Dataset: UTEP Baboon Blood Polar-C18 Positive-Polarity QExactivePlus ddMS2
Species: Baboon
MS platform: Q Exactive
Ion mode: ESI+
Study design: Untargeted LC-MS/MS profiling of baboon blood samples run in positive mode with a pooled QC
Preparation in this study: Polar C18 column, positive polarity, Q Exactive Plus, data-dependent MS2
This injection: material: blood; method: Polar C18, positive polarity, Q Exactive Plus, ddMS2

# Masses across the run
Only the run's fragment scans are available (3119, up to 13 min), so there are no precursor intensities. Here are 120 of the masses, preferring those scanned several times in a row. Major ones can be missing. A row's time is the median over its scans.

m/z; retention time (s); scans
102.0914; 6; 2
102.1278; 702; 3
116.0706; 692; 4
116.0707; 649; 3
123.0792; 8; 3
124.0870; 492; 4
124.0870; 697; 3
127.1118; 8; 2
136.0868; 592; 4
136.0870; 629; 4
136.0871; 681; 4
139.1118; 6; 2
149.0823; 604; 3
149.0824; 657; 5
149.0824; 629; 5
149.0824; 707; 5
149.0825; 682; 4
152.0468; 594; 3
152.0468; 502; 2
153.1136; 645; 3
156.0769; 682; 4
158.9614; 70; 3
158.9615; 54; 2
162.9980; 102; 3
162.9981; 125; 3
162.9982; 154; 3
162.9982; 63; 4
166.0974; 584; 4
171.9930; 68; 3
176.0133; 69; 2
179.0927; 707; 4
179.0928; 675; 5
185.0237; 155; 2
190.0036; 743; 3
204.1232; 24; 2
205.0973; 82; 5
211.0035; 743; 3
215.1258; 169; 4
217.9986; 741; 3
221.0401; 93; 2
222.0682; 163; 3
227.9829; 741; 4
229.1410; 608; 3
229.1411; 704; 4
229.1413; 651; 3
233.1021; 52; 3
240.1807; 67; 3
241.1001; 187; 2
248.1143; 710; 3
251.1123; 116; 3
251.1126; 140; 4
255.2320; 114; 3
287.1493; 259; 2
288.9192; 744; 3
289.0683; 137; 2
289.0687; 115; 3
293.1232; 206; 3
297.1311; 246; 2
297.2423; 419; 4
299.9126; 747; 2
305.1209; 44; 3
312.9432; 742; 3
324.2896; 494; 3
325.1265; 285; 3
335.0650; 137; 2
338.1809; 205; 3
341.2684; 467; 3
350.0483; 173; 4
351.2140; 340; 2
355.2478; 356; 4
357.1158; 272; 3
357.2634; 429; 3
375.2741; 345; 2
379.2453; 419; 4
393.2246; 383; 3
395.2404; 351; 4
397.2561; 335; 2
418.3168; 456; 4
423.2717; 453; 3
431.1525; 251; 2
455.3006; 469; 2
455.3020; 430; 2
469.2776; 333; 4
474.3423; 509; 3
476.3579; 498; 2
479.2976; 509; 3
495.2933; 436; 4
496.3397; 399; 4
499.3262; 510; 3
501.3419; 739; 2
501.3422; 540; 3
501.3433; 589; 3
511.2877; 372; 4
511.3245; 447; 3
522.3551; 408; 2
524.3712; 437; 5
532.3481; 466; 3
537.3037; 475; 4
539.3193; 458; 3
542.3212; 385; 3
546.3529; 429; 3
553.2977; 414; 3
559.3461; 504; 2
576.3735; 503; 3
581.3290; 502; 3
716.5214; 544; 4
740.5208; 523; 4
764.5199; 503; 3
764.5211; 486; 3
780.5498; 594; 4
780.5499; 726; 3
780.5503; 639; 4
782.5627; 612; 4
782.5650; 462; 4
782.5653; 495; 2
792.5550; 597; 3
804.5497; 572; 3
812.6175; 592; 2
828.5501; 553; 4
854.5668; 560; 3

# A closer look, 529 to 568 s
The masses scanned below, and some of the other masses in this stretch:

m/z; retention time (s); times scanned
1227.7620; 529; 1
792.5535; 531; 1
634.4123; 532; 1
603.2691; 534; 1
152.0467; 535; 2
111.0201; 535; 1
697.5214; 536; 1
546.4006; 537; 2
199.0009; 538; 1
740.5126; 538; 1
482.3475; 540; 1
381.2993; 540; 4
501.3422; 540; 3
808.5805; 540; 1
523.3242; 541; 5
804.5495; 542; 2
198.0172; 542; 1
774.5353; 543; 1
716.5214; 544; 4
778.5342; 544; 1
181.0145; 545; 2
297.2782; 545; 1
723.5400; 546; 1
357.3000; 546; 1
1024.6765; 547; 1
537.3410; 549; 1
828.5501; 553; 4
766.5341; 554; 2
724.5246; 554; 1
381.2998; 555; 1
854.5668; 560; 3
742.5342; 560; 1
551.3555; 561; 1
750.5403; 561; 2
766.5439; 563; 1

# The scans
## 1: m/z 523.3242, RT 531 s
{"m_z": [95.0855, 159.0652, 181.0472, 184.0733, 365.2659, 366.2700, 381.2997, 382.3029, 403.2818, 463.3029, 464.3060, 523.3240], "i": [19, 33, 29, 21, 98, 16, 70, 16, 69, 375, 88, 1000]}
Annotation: Likely formula C27H48O8 ([M+Na]+, ion C27H48NaO8+). Confidence 0.97.
Fragment ions: 523.3240: C27H48NaO8+ precursor; 463.3029: C25H44NaO6+ (loss of C2H4O2); 403.2818: C23H40NaO4+; 381.2997: C23H41O4+; 365.2659: C20H38NaO4+; 181.0472: C7H10NaO4+; 159.0652: C7H11O4+; 95.0855: C7H11+

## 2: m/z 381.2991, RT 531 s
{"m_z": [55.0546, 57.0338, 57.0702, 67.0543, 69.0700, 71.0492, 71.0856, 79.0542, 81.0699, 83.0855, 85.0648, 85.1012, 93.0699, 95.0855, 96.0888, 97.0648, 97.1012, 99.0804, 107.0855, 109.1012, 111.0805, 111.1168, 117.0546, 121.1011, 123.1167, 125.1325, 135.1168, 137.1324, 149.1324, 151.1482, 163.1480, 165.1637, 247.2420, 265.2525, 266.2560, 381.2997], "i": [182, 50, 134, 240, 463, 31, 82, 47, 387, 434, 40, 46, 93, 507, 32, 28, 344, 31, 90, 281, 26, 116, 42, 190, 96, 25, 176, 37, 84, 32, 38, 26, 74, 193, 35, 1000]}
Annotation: Composition C23H41O4+; not identified further. Confidence 1.00. Likely class: Glycerolipids.
Fragment ions: 381.2997: C23H41O4+ precursor; 265.2525: C18H33O+; 247.2420: C18H31+; 165.1637: C12H21+; 163.1480: C12H19+; 151.1482: C11H19+; 149.1324: C11H17+; 137.1324: C10H17+; 135.1168: C10H15+; 125.1325: C9H17+; 123.1167: C9H15+; 121.1011: C9H13+; 117.0546: C5H9O3+; 111.1168: C8H15+; 111.0805: C7H11O+; 109.1012: C8H13+; 107.0855: C8H11+; 99.0804: C6H11O+; 97.1012: C7H13+; 97.0648: C6H9O+; 95.0855: C7H11+; 93.0699: C7H9+; 85.1012: C6H13+; 85.0648: C5H9O+; 83.0855: C6H11+; 81.0699: C6H9+; 79.0542: C6H7+; 71.0856: C5H11+; 71.0492: C4H7O+; 69.0700: C5H9+; 67.0543: C5H7+; 57.0702: C4H9+; 57.0338: C3H5O+; 55.0546: C4H7+

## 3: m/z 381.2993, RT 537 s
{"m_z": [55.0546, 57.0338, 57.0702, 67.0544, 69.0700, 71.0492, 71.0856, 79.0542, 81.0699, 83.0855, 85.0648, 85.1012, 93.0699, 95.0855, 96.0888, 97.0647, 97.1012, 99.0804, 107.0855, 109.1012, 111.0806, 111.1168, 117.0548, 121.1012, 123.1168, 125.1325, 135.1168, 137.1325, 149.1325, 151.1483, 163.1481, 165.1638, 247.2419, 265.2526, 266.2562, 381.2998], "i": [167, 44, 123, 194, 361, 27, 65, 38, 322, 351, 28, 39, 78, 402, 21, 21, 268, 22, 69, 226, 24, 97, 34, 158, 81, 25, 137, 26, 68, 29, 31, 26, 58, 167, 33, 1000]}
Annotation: Composition C23H41O4+; not identified further. Confidence 1.00. Likely class: Glycerolipids.
Fragment ions: 381.2998: C23H41O4+ precursor; 265.2526: C18H33O+; 247.2419: C18H31+; 165.1638: C12H21+; 163.1481: C12H19+; 151.1483: C11H19+; 149.1325: C11H17+; 137.1325: C10H17+; 135.1168: C10H15+; 125.1325: C9H17+; 123.1168: C9H15+; 121.1012: C9H13+; 117.0548: C5H9O3+; 111.1168: C8H15+; 111.0806: C7H11O+; 109.1012: C8H13+; 107.0855: C8H11+; 99.0804: C6H11O+; 97.1012: C7H13+; 97.0647: C6H9O+; 95.0855: C7H11+; 93.0699: C7H9+; 85.1012: C6H13+; 85.0648: C5H9O+; 83.0855: C6H11+; 81.0699: C6H9+; 79.0542: C6H7+; 71.0856: C5H11+; 71.0492: C4H7O+; 69.0700: C5H9+; 67.0544: C5H7+; 57.0702: C4H9+; 57.0338: C3H5O+; 55.0546: C4H7+

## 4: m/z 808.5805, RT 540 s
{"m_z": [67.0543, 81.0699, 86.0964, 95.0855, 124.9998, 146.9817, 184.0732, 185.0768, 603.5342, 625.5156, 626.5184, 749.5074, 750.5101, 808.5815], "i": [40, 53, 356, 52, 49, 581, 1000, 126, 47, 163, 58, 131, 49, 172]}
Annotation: Ion formula probably C44H84NNaO8P+. Confidence 0.52.
Fragment ions: 808.5815: C44H84NNaO8P+ precursor; 749.5074: C41H75NaO8P+ (loss of C3H9N); 146.9817: C2H5NaO4P+; 95.0855: C7H11+; 86.0964: C5H12N+; 81.0699: C6H9+; 67.0543: C5H7+

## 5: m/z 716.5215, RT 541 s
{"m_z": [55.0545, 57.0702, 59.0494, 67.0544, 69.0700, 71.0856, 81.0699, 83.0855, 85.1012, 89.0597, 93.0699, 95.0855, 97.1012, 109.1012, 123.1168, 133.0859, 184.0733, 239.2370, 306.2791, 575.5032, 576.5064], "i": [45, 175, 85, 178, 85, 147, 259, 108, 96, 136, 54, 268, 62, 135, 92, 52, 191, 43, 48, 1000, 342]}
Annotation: Composition C39H75NO8P+; not identified further. Confidence 1.00. Likely class: Glycerophospholipids.
Fragment ions: 575.5032: C37H67O4+; 306.2791: C20H36NO+; 239.2370: C16H31O+; 184.0733: C5H15NO4P+; 123.1168: C9H15+; 109.1012: C8H13+; 97.1012: C7H13+; 95.0855: C7H11+; 93.0699: C7H9+; 85.1012: C6H13+; 83.0855: C6H11+; 81.0699: C6H9+; 71.0856: C5H11+; 69.0700: C5H9+; 67.0544: C5H7+; 59.0494: C3H7O+; 57.0702: C4H9+; 55.0545: C4H7+

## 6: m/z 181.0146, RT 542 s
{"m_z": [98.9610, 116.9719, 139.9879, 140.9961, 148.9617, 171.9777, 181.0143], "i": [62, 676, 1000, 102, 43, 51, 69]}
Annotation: Reads as inorganic or metal-containing ion. Confidence 0.80.

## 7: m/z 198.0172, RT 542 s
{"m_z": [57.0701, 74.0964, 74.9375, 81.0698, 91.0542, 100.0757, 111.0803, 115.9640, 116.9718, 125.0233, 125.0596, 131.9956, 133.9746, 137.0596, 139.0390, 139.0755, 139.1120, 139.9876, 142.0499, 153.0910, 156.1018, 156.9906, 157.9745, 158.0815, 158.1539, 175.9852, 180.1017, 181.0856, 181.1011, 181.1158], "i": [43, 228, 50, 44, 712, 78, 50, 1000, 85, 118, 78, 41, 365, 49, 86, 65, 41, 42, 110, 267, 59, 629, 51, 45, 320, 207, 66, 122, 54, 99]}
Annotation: By mass alone: 125.0233 C6H5O3+. No confident formula. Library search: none.

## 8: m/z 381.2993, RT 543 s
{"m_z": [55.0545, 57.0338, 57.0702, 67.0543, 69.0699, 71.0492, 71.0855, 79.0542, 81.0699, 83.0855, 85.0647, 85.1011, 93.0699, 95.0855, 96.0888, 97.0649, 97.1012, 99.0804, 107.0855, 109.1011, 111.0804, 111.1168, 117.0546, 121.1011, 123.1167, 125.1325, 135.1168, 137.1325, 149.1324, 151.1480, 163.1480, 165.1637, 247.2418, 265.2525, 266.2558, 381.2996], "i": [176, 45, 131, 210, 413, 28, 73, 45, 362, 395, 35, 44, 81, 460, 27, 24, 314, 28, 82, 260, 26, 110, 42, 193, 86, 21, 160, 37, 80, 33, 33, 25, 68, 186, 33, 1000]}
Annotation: Composition C23H41O4+; not identified further. Confidence 1.00. Likely class: Glycerolipids.
Fragment ions: 381.2996: C23H41O4+ precursor; 265.2525: C18H33O+; 247.2418: C18H31+; 165.1637: C12H21+; 163.1480: C12H19+; 151.1480: C11H19+; 149.1324: C11H17+; 137.1325: C10H17+; 135.1168: C10H15+; 125.1325: C9H17+; 123.1167: C9H15+; 121.1011: C9H13+; 117.0546: C5H9O3+; 111.1168: C8H15+; 111.0804: C7H11O+; 109.1011: C8H13+; 107.0855: C8H11+; 99.0804: C6H11O+; 97.1012: C7H13+; 97.0649: C6H9O+; 95.0855: C7H11+; 93.0699: C7H9+; 85.1011: C6H13+; 85.0647: C5H9O+; 83.0855: C6H11+; 81.0699: C6H9+; 79.0542: C6H7+; 71.0855: C5H11+; 71.0492: C4H7O+; 69.0699: C5H9+; 67.0543: C5H7+; 57.0702: C4H9+; 57.0338: C3H5O+; 55.0545: C4H7+

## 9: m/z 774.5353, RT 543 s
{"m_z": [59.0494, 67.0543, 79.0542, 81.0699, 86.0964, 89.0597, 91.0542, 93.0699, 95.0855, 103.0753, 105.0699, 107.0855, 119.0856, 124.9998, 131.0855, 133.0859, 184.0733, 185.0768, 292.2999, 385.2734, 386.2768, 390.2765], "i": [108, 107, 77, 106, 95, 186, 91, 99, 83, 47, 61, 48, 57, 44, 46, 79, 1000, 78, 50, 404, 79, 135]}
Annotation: By mass alone: 133.0859 C6H13O3+, 119.0856 C9H11+, 105.0699 C8H9+, 95.0855 C7H11+, 93.0699 C7H9+, 91.0542 C7H7+, 89.0597 C4H9O2+, 86.0964 C5H12N+, 81.0699 C6H9+, 79.0542 C6H7+, 67.0543 C5H7+, 59.0494 C3H7O+. No confident formula. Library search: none.

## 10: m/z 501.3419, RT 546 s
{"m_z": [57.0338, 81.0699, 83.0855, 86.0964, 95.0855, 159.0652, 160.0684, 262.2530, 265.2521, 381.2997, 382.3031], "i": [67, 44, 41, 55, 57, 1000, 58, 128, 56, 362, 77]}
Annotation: Likely formula C27H48O8 ([M+H]+, ion C27H49O8+). Confidence 0.99.
Fragment ions: 381.2997: C23H41O4+; 265.2521: C18H33O+; 159.0652: C7H11O4+; 95.0855: C7H11+; 83.0855: C6H11+; 81.0699: C6H9+; 57.0338: C3H5O+

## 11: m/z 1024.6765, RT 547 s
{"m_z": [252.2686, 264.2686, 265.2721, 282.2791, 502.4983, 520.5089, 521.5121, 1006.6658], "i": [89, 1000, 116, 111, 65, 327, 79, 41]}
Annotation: Likely formula C52H97NO18 ([M+H]+, ion C52H98NO18+). Confidence 0.99. Likely class: Sphingolipids.
Chance of each structure for C52H97NO18 [M+H]+: CCCCCCCCCCCCCC=CC(O)C(COC1OC(CO)C(OC2OC(CO)C(OC3OC(CO)C(O)C(O)C3O)C(O)C2O)C(O)C1O)NC(=O)CCCCCCCCCCCCCCC (0.29); iGb3Cer d18:1/16:0, CCCCCCCCCCCCCC=CC(O)C(COC1OC(CO)C(OC2OC(CO)C(O)C(OC3OC(CO)C(O)C(O)C3O)C2O)C(O)C1O)NC(=O)CCCCCCCCCCCCCCC (0.09); CCCCCCCCCCCCCC=CC(O)C(COC1OC(COC2OC(COC3OC(CO)C(O)C(O)C3O)C(O)C(O)C2O)C(O)C(O)C1O)NC(=O)CCCCCCCCCCCCCCC (0.05); something else (0.57)
Fragment ions: 1006.6658: C52H96NO17+ (loss of H2O); 502.4983: C34H64NO+; 282.2791: C18H36NO+; 264.2686: C18H34N+; 252.2686: C17H34N+

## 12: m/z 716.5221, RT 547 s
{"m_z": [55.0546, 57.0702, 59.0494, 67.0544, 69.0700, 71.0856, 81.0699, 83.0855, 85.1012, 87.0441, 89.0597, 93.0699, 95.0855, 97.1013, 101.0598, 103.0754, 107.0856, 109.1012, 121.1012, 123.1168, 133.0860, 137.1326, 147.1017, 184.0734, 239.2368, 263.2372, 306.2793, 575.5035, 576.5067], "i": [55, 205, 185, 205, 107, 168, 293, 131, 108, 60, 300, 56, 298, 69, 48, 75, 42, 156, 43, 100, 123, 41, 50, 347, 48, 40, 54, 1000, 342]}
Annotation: Composition C39H75NO8P+; not identified further. Confidence 0.99. Likely class: Glycerophospholipids.
Fragment ions: 575.5035: C37H67O4+; 306.2793: C20H36NO+; 263.2372: C18H31O+; 239.2368: C16H31O+; 184.0734: C5H15NO4P+; 147.1017: C7H15O3+; 137.1326: C10H17+; 123.1168: C9H15+; 121.1012: C9H13+; 109.1012: C8H13+; 107.0856: C8H11+; 103.0754: C5H11O2+; 101.0598: C5H9O2+; 97.1013: C7H13+; 95.0855: C7H11+; 93.0699: C7H9+; 87.0441: C4H7O2+; 85.1012: C6H13+; 83.0855: C6H11+; 81.0699: C6H9+; 71.0856: C5H11+; 69.0700: C5H9+; 67.0544: C5H7+; 59.0494: C3H7O+; 57.0702: C4H9+; 55.0546: C4H7+

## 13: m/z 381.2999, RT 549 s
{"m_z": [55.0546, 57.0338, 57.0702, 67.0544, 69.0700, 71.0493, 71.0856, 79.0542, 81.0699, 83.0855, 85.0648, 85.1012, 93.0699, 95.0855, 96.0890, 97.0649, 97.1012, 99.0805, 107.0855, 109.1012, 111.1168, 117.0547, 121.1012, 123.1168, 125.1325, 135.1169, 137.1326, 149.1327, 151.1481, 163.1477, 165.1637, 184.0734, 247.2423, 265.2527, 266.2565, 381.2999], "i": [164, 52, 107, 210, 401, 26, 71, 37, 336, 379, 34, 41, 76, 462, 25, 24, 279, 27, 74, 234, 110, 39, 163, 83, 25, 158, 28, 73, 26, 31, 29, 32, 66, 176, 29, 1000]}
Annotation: Composition C23H41O4+; not identified further. Confidence 1.00. Likely class: Glycerolipids.
Fragment ions: 381.2999: C23H41O4+ precursor; 265.2527: C18H33O+; 247.2423: C18H31+; 165.1637: C12H21+; 163.1477: C12H19+; 151.1481: C11H19+; 149.1327: C11H17+; 137.1326: C10H17+; 135.1169: C10H15+; 125.1325: C9H17+; 123.1168: C9H15+; 121.1012: C9H13+; 117.0547: C5H9O3+; 111.1168: C8H15+; 109.1012: C8H13+; 107.0855: C8H11+; 99.0805: C6H11O+; 97.1012: C7H13+; 97.0649: C6H9O+; 95.0855: C7H11+; 93.0699: C7H9+; 85.1012: C6H13+; 85.0648: C5H9O+; 83.0855: C6H11+; 81.0699: C6H9+; 79.0542: C6H7+; 71.0856: C5H11+; 71.0493: C4H7O+; 69.0700: C5H9+; 67.0544: C5H7+; 57.0702: C4H9+; 57.0338: C3H5O+; 55.0546: C4H7+

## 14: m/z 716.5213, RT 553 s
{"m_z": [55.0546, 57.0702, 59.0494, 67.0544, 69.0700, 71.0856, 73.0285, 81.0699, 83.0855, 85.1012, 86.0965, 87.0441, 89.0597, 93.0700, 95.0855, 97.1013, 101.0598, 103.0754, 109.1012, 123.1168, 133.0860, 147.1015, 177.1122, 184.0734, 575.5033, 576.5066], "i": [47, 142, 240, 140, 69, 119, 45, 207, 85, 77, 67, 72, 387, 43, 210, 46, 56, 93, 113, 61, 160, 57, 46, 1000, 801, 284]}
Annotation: Composition C39H75NO8P+; not identified further. Confidence 0.99. Likely class: Glycerophospholipids.
Fragment ions: 575.5033: C37H67O4+; 184.0734: C5H15NO4P+; 147.1015: C7H15O3+; 123.1168: C9H15+; 109.1012: C8H13+; 103.0754: C5H11O2+; 101.0598: C5H9O2+; 97.1013: C7H13+; 95.0855: C7H11+; 93.0700: C7H9+; 87.0441: C4H7O2+; 86.0965: C5H12N+; 85.1012: C6H13+; 83.0855: C6H11+; 81.0699: C6H9+; 73.0285: C3H5O2+; 71.0856: C5H11+; 69.0700: C5H9+; 67.0544: C5H7+; 59.0494: C3H7O+; 57.0702: C4H9+; 55.0546: C4H7+

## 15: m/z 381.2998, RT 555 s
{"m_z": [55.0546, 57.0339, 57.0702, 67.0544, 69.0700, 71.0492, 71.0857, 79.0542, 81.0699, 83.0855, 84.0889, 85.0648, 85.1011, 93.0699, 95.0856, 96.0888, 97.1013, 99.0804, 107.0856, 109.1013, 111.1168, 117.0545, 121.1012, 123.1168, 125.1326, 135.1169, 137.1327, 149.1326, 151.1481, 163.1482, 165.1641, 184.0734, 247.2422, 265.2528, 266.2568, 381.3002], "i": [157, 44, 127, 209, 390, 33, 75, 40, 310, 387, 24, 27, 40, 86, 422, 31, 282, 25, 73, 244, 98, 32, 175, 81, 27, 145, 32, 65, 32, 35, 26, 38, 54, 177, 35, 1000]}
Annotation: Composition C23H41O4+; not identified further. Confidence 1.00. Likely class: Glycerolipids.
Fragment ions: 381.3002: C23H41O4+ precursor; 265.2528: C18H33O+; 247.2422: C18H31+; 165.1641: C12H21+; 163.1482: C12H19+; 151.1481: C11H19+; 149.1326: C11H17+; 137.1327: C10H17+; 135.1169: C10H15+; 125.1326: C9H17+; 123.1168: C9H15+; 121.1012: C9H13+; 117.0545: C5H9O3+; 111.1168: C8H15+; 109.1013: C8H13+; 107.0856: C8H11+; 99.0804: C6H11O+; 97.1013: C7H13+; 95.0856: C7H11+; 93.0699: C7H9+; 85.1011: C6H13+; 85.0648: C5H9O+; 83.0855: C6H11+; 81.0699: C6H9+; 79.0542: C6H7+; 71.0857: C5H11+; 71.0492: C4H7O+; 69.0700: C5H9+; 67.0544: C5H7+; 57.0702: C4H9+; 57.0339: C3H5O+; 55.0546: C4H7+

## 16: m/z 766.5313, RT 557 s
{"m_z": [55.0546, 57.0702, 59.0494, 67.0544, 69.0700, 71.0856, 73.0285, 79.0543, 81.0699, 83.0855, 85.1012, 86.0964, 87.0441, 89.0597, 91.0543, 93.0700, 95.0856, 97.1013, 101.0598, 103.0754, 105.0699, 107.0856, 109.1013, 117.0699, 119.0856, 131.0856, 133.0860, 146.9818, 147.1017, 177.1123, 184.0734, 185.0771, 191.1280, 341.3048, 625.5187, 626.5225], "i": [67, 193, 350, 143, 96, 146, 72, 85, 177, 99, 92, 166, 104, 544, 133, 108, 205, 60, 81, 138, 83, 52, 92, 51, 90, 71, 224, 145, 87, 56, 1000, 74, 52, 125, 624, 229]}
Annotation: By mass alone: 147.1017 C7H15O3+, 133.0860 C6H13O3+, 131.0856 C10H11+, 119.0856 C9H11+, 117.0699 C9H9+, 109.1013 C8H13+, 107.0856 C8H11+, 105.0699 C8H9+, 103.0754 C5H11O2+, 101.0598 C5H9O2+, 97.1013 C7H13+, 95.0856 C7H11+, 93.0700 C7H9+, 91.0543 C7H7+, 89.0597 C4H9O2+, 87.0441 C4H7O2+, 86.0964 C5H12N+, 85.1012 C6H13+, 83.0855 C6H11+, 81.0699 C6H9+, 79.0543 C6H7+, 73.0285 C3H5O2+, 71.0856 C5H11+, 69.0700 C5H9+, 67.0544 C5H7+, 59.0494 C3H7O+, 57.0702 C4H9+, 55.0546 C4H7+. No confident formula. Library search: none.

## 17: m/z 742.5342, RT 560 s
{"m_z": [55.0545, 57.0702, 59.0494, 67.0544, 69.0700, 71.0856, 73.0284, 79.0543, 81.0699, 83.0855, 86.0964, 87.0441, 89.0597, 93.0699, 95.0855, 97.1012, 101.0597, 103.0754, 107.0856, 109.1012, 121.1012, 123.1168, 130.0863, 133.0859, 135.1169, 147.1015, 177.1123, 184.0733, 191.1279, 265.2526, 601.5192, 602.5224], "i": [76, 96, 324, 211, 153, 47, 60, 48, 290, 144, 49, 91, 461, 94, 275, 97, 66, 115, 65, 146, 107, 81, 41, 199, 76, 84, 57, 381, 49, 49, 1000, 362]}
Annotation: By mass alone: 147.1015 C7H15O3+, 135.1169 C10H15+, 133.0859 C6H13O3+, 123.1168 C9H15+, 121.1012 C9H13+, 109.1012 C8H13+, 107.0856 C8H11+, 103.0754 C5H11O2+, 101.0597 C5H9O2+, 97.1012 C7H13+, 95.0855 C7H11+, 93.0699 C7H9+, 89.0597 C4H9O2+, 87.0441 C4H7O2+, 83.0855 C6H11+, 81.0699 C6H9+, 73.0284 C3H5O2+, 69.0700 C5H9+, 67.0544 C5H7+, 59.0494 C3H7O+, 57.0702 C4H9+, 55.0545 C4H7+. No confident formula. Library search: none.

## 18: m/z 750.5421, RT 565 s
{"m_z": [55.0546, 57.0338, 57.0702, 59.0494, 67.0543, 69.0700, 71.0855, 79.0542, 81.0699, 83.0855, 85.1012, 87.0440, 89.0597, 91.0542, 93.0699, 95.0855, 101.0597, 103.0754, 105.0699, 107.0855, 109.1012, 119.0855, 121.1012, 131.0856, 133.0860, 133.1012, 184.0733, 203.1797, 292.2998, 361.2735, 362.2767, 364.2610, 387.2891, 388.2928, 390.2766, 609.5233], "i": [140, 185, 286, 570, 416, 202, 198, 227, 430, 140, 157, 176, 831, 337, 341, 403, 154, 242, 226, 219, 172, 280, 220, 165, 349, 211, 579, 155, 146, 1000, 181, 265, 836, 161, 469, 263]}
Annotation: Composition C43H77NO7P+; not identified further. Confidence 0.98. Likely class: Glycerophospholipids.
Fragment ions: 609.5233: C41H69O3+; 390.2766: C20H41NO4P+; 387.2891: C25H39O3+; 364.2610: C18H39NO4P+; 361.2735: C23H37O3+; 292.2998: C20H38N+; 203.1797: C15H23+; 184.0733: C5H15NO4P+; 133.1012: C10H13+; 131.0856: C10H11+; 121.1012: C9H13+; 119.0855: C9H11+; 109.1012: C8H13+; 107.0855: C8H11+; 105.0699: C8H9+; 103.0754: C5H11O2+; 101.0597: C5H9O2+; 95.0855: C7H11+; 93.0699: C7H9+; 91.0542: C7H7+; 87.0440: C4H7O2+; 85.1012: C6H13+; 83.0855: C6H11+; 81.0699: C6H9+; 79.0542: C6H7+; 71.0855: C5H11+; 69.0700: C5H9+; 67.0543: C5H7+; 59.0494: C3H7O+; 57.0702: C4H9+; 57.0338: C3H5O+; 55.0546: C4H7+

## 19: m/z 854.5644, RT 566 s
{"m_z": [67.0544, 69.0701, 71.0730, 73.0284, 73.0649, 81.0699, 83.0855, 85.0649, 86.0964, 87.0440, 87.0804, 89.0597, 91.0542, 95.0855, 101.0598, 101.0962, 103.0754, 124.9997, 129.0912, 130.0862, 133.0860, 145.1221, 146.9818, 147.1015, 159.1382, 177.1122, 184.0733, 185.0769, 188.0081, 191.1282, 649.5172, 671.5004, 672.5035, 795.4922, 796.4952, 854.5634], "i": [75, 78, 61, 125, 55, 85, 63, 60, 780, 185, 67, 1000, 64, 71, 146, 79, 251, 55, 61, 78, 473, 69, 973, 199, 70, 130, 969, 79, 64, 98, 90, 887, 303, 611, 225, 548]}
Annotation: Ion formula probably C48H82NNaO8P+. Confidence 0.86. Likely class: Glycerophospholipids. This ion alone may not settle the call.
Fragment ions: 854.5634: C48H82NNaO8P+ precursor; 795.4922: C45H73NaO8P+ (loss of C3H9N); 191.1282: C9H19O4+; 188.0081: C4H8NNaO4P+; 159.1382: C9H19O2+; 147.1015: C7H15O3+; 146.9818: C2H5NaO4P+; 145.1221: C8H17O2+; 130.0862: C6H12NO2+; 129.0912: C7H13O2+; 103.0754: C5H11O2+; 101.0962: C6H13O+; 101.0598: C5H9O2+; 95.0855: C7H11+; 91.0542: C7H7+; 87.0804: C5H11O+; 87.0440: C4H7O2+; 86.0964: C5H12N+; 85.0649: C5H9O+; 83.0855: C6H11+; 81.0699: C6H9+; 73.0649: C4H9O+; 73.0284: C3H5O2+; 69.0701: C5H9+; 67.0544: C5H7+

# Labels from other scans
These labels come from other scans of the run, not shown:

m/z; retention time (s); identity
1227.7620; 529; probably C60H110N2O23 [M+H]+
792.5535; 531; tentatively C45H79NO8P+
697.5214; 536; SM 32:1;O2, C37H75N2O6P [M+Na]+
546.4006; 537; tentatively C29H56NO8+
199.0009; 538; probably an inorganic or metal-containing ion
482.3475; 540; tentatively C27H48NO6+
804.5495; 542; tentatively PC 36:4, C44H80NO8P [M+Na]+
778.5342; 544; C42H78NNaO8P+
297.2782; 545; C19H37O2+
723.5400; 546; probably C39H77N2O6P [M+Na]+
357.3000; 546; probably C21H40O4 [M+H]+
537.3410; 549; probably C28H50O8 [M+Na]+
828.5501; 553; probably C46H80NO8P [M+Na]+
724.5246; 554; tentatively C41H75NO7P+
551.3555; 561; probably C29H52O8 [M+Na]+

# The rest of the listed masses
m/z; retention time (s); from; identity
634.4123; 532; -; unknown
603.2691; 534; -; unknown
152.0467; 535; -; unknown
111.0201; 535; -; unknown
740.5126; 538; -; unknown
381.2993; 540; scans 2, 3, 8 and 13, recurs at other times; C23H41O4+ (perhaps background, or a peak's tail)
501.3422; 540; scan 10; probably C27H48O8 [M+H]+
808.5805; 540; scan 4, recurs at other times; tentatively C44H84NNaO8P+ (perhaps background, or a peak's tail)
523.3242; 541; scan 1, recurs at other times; probably C27H48O8 [M+Na]+ (perhaps background, or a peak's tail)
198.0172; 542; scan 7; unknown
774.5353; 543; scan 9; unknown
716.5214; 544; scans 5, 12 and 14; C39H75NO8P+
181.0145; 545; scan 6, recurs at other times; probably an inorganic or metal-containing ion (perhaps background, or a peak's tail)
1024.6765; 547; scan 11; probably C52H97NO18 [M+H]+
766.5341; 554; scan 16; unknown
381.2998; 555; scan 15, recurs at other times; C23H41O4+ (perhaps background, or a peak's tail)
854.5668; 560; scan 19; tentatively C48H82NNaO8P+
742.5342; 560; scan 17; unknown
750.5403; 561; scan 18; C43H77NO7P+
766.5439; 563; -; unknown